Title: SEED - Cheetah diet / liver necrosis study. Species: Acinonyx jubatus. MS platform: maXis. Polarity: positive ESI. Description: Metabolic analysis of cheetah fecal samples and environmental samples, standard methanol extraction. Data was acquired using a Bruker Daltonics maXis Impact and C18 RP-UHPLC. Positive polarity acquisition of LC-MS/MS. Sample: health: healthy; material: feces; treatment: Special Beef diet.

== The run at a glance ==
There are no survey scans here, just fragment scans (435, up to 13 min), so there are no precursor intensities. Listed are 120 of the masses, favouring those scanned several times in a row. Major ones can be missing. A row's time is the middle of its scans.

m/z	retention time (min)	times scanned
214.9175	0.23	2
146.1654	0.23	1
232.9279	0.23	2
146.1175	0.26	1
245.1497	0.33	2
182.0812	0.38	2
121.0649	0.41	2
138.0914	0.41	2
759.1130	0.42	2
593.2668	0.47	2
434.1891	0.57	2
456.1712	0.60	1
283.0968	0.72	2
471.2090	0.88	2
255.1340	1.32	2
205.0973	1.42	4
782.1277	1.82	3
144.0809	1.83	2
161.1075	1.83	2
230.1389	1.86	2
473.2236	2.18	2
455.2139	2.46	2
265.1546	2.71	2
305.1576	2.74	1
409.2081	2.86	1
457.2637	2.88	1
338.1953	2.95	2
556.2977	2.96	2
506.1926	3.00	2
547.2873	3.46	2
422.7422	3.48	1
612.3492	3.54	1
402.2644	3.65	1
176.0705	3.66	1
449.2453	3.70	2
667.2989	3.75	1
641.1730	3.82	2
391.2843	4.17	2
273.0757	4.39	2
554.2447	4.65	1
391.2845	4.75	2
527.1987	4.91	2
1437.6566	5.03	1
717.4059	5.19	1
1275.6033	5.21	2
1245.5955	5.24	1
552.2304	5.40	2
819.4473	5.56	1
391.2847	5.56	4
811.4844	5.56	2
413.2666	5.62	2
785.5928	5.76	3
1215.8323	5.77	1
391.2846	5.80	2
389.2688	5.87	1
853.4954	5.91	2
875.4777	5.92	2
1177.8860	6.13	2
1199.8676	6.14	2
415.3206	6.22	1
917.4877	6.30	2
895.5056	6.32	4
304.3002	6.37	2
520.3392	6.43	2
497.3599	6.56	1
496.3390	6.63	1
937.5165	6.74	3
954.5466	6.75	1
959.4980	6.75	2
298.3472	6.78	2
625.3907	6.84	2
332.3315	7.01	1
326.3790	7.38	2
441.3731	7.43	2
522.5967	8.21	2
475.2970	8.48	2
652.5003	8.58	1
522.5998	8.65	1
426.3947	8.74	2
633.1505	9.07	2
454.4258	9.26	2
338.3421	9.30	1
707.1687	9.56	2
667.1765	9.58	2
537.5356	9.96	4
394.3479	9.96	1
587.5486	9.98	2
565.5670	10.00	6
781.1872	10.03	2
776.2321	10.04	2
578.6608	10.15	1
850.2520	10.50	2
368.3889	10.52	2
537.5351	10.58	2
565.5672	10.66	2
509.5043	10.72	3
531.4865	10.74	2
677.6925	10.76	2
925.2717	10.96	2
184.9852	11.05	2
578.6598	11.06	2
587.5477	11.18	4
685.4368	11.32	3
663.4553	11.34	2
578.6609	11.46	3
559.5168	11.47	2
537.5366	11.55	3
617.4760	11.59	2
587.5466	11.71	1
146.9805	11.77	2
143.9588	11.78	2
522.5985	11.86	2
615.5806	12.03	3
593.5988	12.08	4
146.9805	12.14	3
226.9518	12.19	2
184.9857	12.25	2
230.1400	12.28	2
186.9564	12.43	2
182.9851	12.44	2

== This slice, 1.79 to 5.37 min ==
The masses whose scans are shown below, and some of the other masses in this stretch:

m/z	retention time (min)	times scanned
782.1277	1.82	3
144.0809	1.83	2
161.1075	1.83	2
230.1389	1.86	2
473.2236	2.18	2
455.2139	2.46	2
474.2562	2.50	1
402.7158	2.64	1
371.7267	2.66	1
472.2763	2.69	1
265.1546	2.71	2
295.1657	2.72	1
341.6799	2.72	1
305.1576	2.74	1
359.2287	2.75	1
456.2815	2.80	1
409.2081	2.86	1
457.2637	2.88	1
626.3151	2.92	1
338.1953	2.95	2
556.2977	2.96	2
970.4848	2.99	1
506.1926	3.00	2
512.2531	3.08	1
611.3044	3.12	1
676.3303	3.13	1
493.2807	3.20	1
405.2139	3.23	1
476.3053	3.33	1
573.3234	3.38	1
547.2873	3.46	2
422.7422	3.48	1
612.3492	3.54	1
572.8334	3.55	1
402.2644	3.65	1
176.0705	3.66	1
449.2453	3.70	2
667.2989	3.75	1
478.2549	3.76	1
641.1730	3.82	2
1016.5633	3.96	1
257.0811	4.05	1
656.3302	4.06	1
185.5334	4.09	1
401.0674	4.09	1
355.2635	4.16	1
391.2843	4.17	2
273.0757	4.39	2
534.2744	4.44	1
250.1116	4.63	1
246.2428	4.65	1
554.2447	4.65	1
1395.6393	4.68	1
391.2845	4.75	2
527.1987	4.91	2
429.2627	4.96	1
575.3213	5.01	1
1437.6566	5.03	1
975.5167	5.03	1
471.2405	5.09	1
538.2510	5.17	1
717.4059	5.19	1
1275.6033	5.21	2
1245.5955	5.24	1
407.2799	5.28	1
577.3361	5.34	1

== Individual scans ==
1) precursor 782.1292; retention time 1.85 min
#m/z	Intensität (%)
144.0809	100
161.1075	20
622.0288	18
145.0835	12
By mass alone: 161.1075 C10H13N2+, 144.0809 C10H10N+.

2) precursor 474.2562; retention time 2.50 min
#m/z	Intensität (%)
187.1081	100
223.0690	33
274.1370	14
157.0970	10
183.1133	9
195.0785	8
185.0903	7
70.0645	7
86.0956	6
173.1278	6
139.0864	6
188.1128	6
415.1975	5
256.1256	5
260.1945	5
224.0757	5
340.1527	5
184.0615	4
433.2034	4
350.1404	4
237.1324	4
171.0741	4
Ion formula probably C20H36N5O8+. This scan alone may not settle the call. Estimated probability 0.67.
Fragment ions:
- 256.1256: C6H18N5O6+
- 187.1081: C8H15N2O3+
- 183.1133: C9H15N2O2+
- 173.1278: C8H17N2O2+
- 157.0970: C7H13N2O2+
- 139.0864: C7H11N2O+
- 86.0956: C5H12N+
- 70.0645: C4H8N+

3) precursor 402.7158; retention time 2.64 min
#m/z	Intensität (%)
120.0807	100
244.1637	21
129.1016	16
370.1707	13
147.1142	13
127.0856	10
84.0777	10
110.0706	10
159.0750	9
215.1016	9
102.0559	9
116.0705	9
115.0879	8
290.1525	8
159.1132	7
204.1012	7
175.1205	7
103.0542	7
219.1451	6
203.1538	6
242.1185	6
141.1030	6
By mass alone: 159.1132 C7H15N2O2+, 120.0807 C8H10N+, 116.0705 C5H10NO2+, 103.0542 C8H7+. Often a marker: 120.0807 (phenylalanine immonium); isomers are possible.

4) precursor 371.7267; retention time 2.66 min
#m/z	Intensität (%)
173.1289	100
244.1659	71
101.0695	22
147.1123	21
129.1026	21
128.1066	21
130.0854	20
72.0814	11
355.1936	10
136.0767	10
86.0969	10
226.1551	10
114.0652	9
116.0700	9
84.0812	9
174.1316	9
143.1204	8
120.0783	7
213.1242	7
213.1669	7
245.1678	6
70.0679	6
By mass alone: 129.1026 C6H13N2O+, 128.1066 C7H14NO+, 86.0969 C5H12N+, 84.0812 C5H10N+.

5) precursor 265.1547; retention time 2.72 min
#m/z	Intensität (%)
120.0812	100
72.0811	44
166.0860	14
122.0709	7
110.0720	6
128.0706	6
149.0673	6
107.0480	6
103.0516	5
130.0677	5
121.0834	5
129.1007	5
Likely formula C14H20N2O3 ([M+H]+, ion C14H21N2O3+). Estimated probability 0.98. Likely class: Carboxylic acids and derivatives.
Fragment ions:
- 166.0860: C9H12NO2+
- 128.0706: C6H10NO2+
- 120.0812: C8H10N+
- 72.0811: C4H10N+
Candidates for C14H20N2O3 [M+H]+, with the chance of each:
- Valylphenylalanine, CC(C)C(N)C(=O)NC(Cc1ccccc1)C(=O)O 0.10
- something else 0.90

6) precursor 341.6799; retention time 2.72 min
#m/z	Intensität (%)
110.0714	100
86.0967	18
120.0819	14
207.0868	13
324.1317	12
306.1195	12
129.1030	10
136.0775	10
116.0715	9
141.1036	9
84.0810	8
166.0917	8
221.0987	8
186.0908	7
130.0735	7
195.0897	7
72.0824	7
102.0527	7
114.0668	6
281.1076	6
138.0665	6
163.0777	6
By mass alone: 138.0665 C6H8N3O+, 110.0714 C5H8N3+, 86.0967 C5H12N+, 84.0810 C5H10N+. Often a marker: 110.0714 (histidine immonium), 86.0967 (leucine or isoleucine immonium); isomers are possible.

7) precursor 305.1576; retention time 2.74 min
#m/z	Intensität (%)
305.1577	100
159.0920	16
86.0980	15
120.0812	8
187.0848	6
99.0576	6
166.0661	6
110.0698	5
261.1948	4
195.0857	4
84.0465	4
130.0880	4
By mass alone: 120.0812 C8H10N+. Often a marker: 120.0812 (phenylalanine immonium); isomers are possible.

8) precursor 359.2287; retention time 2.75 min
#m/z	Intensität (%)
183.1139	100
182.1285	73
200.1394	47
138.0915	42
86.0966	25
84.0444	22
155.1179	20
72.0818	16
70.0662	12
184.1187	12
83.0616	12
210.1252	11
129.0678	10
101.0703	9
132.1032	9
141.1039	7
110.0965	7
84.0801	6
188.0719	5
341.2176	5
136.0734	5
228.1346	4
Tentatively Gln-Val-Leu, CC(C)CC(NC(=O)C(NC(=O)C(N)CCC(N)=O)C(C)C)C(=O)O or a related isomer (C16H30N4O5, [M+H]+). Estimated probability 0.52.
Fragment ions:
- 341.2176: C16H29N4O4+
- 228.1346: C10H18N3O3+
- 210.1252: C12H18O3+•
- 200.1394: C9H18N3O2+
- 183.1139: C9H15N2O2+
- 182.1285: C9H16N3O+
- 155.1179: C8H15N2O+
- 138.0915: C8H12NO+
- 110.0965: C7H12N+
- 101.0703: C4H9N2O+
- 86.0966: C5H12N+
- 84.0801: C5H10N+
- 84.0444: C4H6NO+
- 72.0818: C4H10N+
Candidates for C16H30N4O5 [M+H]+, with the chance of each:
- Gln-Val-Leu, CC(C)CC(NC(=O)C(NC(=O)C(N)CCC(N)=O)C(C)C)C(=O)O 0.37
- Gln-Val-Ile, CCC(C)C(NC(=O)C(NC(=O)C(N)CCC(N)=O)C(C)C)C(=O)O 0.11
- something else 0.52

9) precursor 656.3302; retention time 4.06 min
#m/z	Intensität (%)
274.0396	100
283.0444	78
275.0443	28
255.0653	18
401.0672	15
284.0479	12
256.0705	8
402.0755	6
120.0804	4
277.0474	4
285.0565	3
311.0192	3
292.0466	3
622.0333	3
Ion formula probably C33H46N5O9+. This scan alone may not settle the call. Estimated probability 0.76.
Fragment ions:
- 283.0444: C12H11O8+
- 255.0653: C15H11O4+
Candidates for C33H45N5O9 [M+H]+, with the chance of each:
- CCC(C)C(NC(=O)C(CCO)NC(=O)C(Cc1ccccc1)NC(=O)CCC(N)C(=O)O)C(=O)NC(Cc1ccccc1)C(=O)O (in silico) 0.08
- CCC(C)C(NC(=O)C(CCC(=O)O)NC(=O)C(Cc1ccccc1)NC(=O)C(Cc1ccccc1)NC(=O)C(N)C(C)O)C(=O)O 0.03
- something else 0.89

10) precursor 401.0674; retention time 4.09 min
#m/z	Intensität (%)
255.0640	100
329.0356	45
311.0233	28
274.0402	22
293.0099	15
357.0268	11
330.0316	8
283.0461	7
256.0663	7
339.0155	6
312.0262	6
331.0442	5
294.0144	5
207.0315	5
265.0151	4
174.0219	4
Likely siloxane background ion. This scan alone may not settle the call. Estimated probability 0.93.

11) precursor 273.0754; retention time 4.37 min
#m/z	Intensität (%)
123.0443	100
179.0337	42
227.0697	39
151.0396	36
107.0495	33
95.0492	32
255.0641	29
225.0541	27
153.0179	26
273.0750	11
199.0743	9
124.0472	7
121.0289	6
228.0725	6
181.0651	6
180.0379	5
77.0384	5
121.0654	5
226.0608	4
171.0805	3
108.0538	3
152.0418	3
Tentatively BIDD:ER0071, O=C1c2c(O)cc(O)cc2OCC1c1ccc(O)cc1 (C15H12O5, [M+H]+). Estimated probability 0.52.
Fragment ions:
- 273.0750: C15H13O5+ (precursor)
- 227.0697: C14H11O3+
- 225.0541: C14H9O3+
- 181.0651: C13H9O+
- 179.0337: C9H7O4+
- 153.0179: C7H5O4+
- 151.0396: C8H7O3+
- 123.0443: C7H7O2+
- 121.0654: C8H9O+
- 121.0289: C7H5O2+
- 107.0495: C7H7O+
- 95.0492: C6H7O+
- 77.0384: C6H5+
Candidates for C15H12O5 [M+H]+, with the chance of each:
- BIDD:ER0071, O=C1c2c(O)cc(O)cc2OCC1c1ccc(O)cc1 0.52
- 6-Hydroxydihydrodaidzein, O=C1c2cc(O)c(O)cc2OCC1c1ccc(O)cc1 0.18
- 8-Hydroxydihydrodaidzein, O=C1c2ccc(O)c(O)c2OCC1c1ccc(O)cc1 0.05
- 7,8-dihydroxy-3-(4-hydroxyphenyl)-3,4-dihydrochromen-2-one, O=C1Oc2c(ccc(O)c2O)CC1c1ccc(O)cc1 0.04
- something else 0.21

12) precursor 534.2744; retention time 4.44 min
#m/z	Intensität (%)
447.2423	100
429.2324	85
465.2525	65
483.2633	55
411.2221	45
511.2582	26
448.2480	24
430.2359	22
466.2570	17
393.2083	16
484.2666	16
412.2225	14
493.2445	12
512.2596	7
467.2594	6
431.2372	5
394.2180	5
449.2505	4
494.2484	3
Not annotated.

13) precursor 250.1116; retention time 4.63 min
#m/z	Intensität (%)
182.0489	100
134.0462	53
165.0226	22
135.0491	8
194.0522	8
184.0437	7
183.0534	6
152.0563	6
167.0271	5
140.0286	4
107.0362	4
Losses from the precursor: C5H8 to 182.0489. By mass alone: 134.0462 C5H4N5+. Candidate ion formulas, none certain: C11H16N5S+, score 0.09.

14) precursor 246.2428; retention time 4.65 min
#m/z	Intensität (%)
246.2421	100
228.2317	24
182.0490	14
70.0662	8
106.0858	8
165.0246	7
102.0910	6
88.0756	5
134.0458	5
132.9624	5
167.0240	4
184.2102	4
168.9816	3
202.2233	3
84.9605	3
The ion is C14H32NO2+. This scan alone may not settle the call.

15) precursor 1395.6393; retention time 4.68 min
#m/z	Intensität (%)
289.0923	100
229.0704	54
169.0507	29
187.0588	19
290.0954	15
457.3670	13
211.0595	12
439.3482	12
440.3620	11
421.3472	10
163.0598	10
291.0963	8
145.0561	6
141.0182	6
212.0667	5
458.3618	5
By mass alone: 169.0507 C9H5N4+, 141.0182 C6H5O4+.

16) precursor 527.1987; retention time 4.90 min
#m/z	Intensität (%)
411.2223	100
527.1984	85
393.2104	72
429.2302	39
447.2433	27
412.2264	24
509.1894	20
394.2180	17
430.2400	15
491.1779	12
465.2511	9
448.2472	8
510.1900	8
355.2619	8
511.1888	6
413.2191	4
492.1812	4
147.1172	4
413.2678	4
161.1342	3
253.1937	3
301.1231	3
Losses from the precursor: H2O to 509.1894, 2 H2O to 491.1779, SO3 to 447.2433.

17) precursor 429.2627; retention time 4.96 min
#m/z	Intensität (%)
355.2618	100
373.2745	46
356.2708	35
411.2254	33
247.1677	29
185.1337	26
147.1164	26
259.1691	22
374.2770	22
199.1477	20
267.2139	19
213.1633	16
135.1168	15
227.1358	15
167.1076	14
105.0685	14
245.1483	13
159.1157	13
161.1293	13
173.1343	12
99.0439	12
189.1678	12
The ion is C24H38NaO5+. This scan alone may not settle the call. Estimated probability 0.91.
Fragment ions:
- 355.2618: C22H36NaO2+
- 259.1691: C17H23O2+
- 247.1677: C14H24NaO2+
- 213.1633: C16H21+
- 199.1477: C15H19+
- 167.1076: C10H15O2+
- 147.1164: C11H15+
- 135.1168: C10H15+
- 99.0439: C5H7O2+

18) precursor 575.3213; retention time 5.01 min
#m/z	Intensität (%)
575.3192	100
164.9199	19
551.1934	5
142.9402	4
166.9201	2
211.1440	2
Ion formula probably C32H47O9+.

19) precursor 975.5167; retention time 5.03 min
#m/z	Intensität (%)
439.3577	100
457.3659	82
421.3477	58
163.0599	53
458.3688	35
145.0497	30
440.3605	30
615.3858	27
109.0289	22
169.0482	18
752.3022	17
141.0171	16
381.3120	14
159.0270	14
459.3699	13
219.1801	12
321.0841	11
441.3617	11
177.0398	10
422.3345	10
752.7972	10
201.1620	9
Likely formula C48H78O20 ([M+H]+, ion C48H79O20+).

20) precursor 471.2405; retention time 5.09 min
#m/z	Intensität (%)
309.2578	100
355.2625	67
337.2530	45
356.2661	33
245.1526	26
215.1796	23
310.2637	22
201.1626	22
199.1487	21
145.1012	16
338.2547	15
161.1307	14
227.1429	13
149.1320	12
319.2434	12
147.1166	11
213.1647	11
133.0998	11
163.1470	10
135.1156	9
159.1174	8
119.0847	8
Likely formula C24H38O7S ([M+H]+, ion C24H39O7S+).

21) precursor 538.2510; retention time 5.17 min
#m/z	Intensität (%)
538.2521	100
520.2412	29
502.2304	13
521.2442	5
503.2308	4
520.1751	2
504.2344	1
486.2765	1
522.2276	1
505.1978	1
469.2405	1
Ion formula probably C30H34F2N3O4+. This scan alone may not settle the call. Estimated probability 0.88.
Fragment ions:
- 538.2521: C30H34F2N3O4+ (precursor)
- 520.2412: C30H32F2N3O3+
- 502.2304: C30H30F2N3O2+
Candidates for C30H33F2N3O4 [M+H]+, with the chance of each:
- CC(C)(O)c1ccc(CN2CCC(c3ccc4ncc(C5CCC(=O)NC5=O)cc4c3F)C(C)(O)C2)cc1F 0.18
- Cc1cccc(C(F)F)c1Oc1ccc(C(C)(C)O)cc1-c1cn(C)c(=O)c2[nH]c(C(=O)NC(C)(C)C)cc12 0.07
- Cc1cc(F)cc(C)c1Oc1ccc(C(C)(O)CF)cc1-c1cn(C)c(=O)c2[nH]c(C(=O)NC(C)(C)C)cc12 0.03
- something else 0.72

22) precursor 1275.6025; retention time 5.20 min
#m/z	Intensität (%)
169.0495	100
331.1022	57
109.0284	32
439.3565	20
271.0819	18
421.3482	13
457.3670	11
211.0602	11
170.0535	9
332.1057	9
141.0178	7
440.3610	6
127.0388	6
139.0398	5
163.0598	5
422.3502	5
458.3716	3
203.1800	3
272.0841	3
Likely Soyasaponin Af, CC(=O)OCC1OC(OC2C(O)COC(OC3C(O)C(C)(C)CC4C5=CCC6C7(C)CCC(OC8OC(C(=O)O)C(O)C(O)C8OC8OC(CO)C(O)C(O)C8O)C(C)(CO)C7CCC6(C)C5(C)CCC43C)C2O)C(OC(C)=O)C(OC(C)=O)C1OC(C)=O or a close isomer (C61H94O28, [M+H]+). Estimated probability 0.78.
Fragment ions:
- 457.3670: C30H49O3+
- 439.3565: C30H47O2+
- 421.3482: C30H45O+
- 331.1022: C14H19O9+
- 271.0819: C12H15O7+
- 211.0602: C10H11O5+
- 169.0495: C8H9O4+
- 163.0598: C6H11O5+
- 141.0178: C6H5O4+
- 139.0398: C7H7O3+
- 127.0388: C6H7O3+
- 109.0284: C6H5O2+

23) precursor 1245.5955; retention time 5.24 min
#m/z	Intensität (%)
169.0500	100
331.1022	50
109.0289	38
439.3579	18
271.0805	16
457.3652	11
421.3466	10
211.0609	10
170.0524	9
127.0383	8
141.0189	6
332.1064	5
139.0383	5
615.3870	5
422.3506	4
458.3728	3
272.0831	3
Tentatively Soyasaponin Ah, CC(=O)OCC1OC(OC2C(O)COC(OC3C(O)C(C)(C)CC4C5=CCC6C7(C)CCC(OC8OC(C(=O)O)C(O)C(O)C8OC8OCC(O)C(O)C8O)C(C)(CO)C7CCC6(C)C5(C)CCC43C)C2O)C(OC(C)=O)C(OC(C)=O)C1OC(C)=O or a related isomer (C60H92O27, [M+H]+). Estimated probability 0.69.
Fragment ions:
- 439.3579: C30H47O2+
- 421.3466: C30H45O+
- 331.1022: C14H19O9+
- 271.0805: C12H15O7+
- 211.0609: C10H11O5+
- 169.0500: C8H9O4+
- 141.0189: C6H5O4+
- 139.0383: C7H7O3+
- 127.0383: C6H7O3+
- 109.0289: C6H5O2+

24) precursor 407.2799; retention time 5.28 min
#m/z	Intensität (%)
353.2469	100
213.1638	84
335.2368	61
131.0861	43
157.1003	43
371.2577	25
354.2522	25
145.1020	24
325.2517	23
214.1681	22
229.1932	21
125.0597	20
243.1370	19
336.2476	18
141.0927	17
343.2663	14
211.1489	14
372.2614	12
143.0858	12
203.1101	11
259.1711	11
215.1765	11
Likely formula C24H38O5 ([M+H]+, ion C24H39O5+). Estimated probability 0.86.
Fragment ions:
- 371.2577: C24H35O3+
- 353.2469: C24H33O2+
- 335.2368: C24H31O+
- 325.2517: C23H33O+
- 213.1638: C16H21+
- 211.1489: C16H19+
- 157.1003: C12H13+
- 145.1020: C11H13+
- 143.0858: C11H11+
- 131.0861: C10H11+
- 125.0597: C7H9O2+
Candidates for C24H38O5 [M+H]+, with the chance of each:
- CC(CCC(=O)O)C1CCC2C3C(=CC(O)C12C)C1(C)CCC(O)CC1CC3O 0.10
- 3alpha,12beta-Dihydroxy-11-oxo-5beta-cholan-24-oic Acid, CC(CCC(=O)O)C1CCC2C3CCC4CC(O)CCC4(C)C3C(=O)C(O)C12C 0.06
- CC(CCC(=O)O)C1CCC2C3C(O)CC4CC(O)CCC4(C)C3C(=O)CC12C 0.03
- something else 0.81

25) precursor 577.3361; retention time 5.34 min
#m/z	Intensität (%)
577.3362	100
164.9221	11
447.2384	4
The ion is C30H50NaO9+. Another ion of the same compound would help confirm this.

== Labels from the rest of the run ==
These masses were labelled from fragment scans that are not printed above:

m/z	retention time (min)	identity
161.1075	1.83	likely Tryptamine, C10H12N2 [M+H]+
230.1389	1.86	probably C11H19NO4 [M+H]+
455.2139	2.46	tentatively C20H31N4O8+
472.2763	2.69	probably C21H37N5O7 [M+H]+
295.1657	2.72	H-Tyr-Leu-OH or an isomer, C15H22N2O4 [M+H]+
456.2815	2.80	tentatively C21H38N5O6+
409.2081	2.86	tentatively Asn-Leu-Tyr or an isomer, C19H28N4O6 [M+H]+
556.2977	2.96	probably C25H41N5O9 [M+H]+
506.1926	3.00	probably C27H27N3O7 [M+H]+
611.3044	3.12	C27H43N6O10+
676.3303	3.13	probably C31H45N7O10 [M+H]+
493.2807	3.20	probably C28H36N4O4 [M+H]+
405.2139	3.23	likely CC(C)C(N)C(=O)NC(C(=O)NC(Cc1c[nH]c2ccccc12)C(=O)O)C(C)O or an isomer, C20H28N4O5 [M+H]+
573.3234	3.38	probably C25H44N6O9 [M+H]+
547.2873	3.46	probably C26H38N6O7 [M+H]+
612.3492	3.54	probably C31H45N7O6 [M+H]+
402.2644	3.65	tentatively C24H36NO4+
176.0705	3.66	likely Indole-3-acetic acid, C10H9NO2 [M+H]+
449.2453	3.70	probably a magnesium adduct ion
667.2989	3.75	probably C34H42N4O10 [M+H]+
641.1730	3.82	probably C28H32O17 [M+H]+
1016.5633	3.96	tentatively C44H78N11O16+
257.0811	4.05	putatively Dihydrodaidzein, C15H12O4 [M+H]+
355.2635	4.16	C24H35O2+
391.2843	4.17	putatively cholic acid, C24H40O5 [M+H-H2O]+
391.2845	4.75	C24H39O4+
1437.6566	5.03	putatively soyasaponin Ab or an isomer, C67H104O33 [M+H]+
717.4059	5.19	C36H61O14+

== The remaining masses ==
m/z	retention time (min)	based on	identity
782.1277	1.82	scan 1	not assigned
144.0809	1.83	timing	probably [M+H-NH3]+ of the molecule that gives 161.1075 (likely Tryptamine)
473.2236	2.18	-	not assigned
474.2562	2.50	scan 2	tentatively C20H36N5O8+
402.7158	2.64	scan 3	not assigned
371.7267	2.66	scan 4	not assigned
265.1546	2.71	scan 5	probably C14H20N2O3 [M+H]+
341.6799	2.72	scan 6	not assigned
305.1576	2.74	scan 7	not assigned
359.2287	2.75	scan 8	tentatively Gln-Val-Leu or an isomer, C16H30N4O5 [M+H]+
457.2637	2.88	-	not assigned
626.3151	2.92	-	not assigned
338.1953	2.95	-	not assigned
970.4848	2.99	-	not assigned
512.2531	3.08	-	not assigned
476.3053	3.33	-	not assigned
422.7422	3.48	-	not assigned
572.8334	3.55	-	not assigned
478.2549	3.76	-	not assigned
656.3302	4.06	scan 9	tentatively C33H46N5O9+
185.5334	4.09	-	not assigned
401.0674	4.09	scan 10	probably a siloxane background ion
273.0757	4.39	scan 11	tentatively BIDD:ER0071, C15H12O5 [M+H]+
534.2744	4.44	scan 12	not assigned
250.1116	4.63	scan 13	not assigned
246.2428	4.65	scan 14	probably C14H32NO2+
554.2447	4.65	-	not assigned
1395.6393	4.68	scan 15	not assigned
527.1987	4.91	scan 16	not assigned
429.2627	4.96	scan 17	probably C24H38NaO5+
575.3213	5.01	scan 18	tentatively C32H47O9+
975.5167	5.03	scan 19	probably C48H78O20 [M+H]+
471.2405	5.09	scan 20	probably C24H38O7S [M+H]+
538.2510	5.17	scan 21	tentatively C30H34F2N3O4+
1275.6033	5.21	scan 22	likely Soyasaponin Af or an isomer, C61H94O28 [M+H]+
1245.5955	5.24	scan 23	tentatively Soyasaponin Ah or an isomer, C60H92O27 [M+H]+
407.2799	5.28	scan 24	probably C24H38O5 [M+H]+
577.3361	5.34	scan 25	probably C30H50NaO9+

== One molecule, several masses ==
- At 1.83 min, 2 masses probably come from one molecule, likely Tryptamine (C10H12N2): 161.1075 [M+H]+ and 144.0809 [M+H-NH3]+.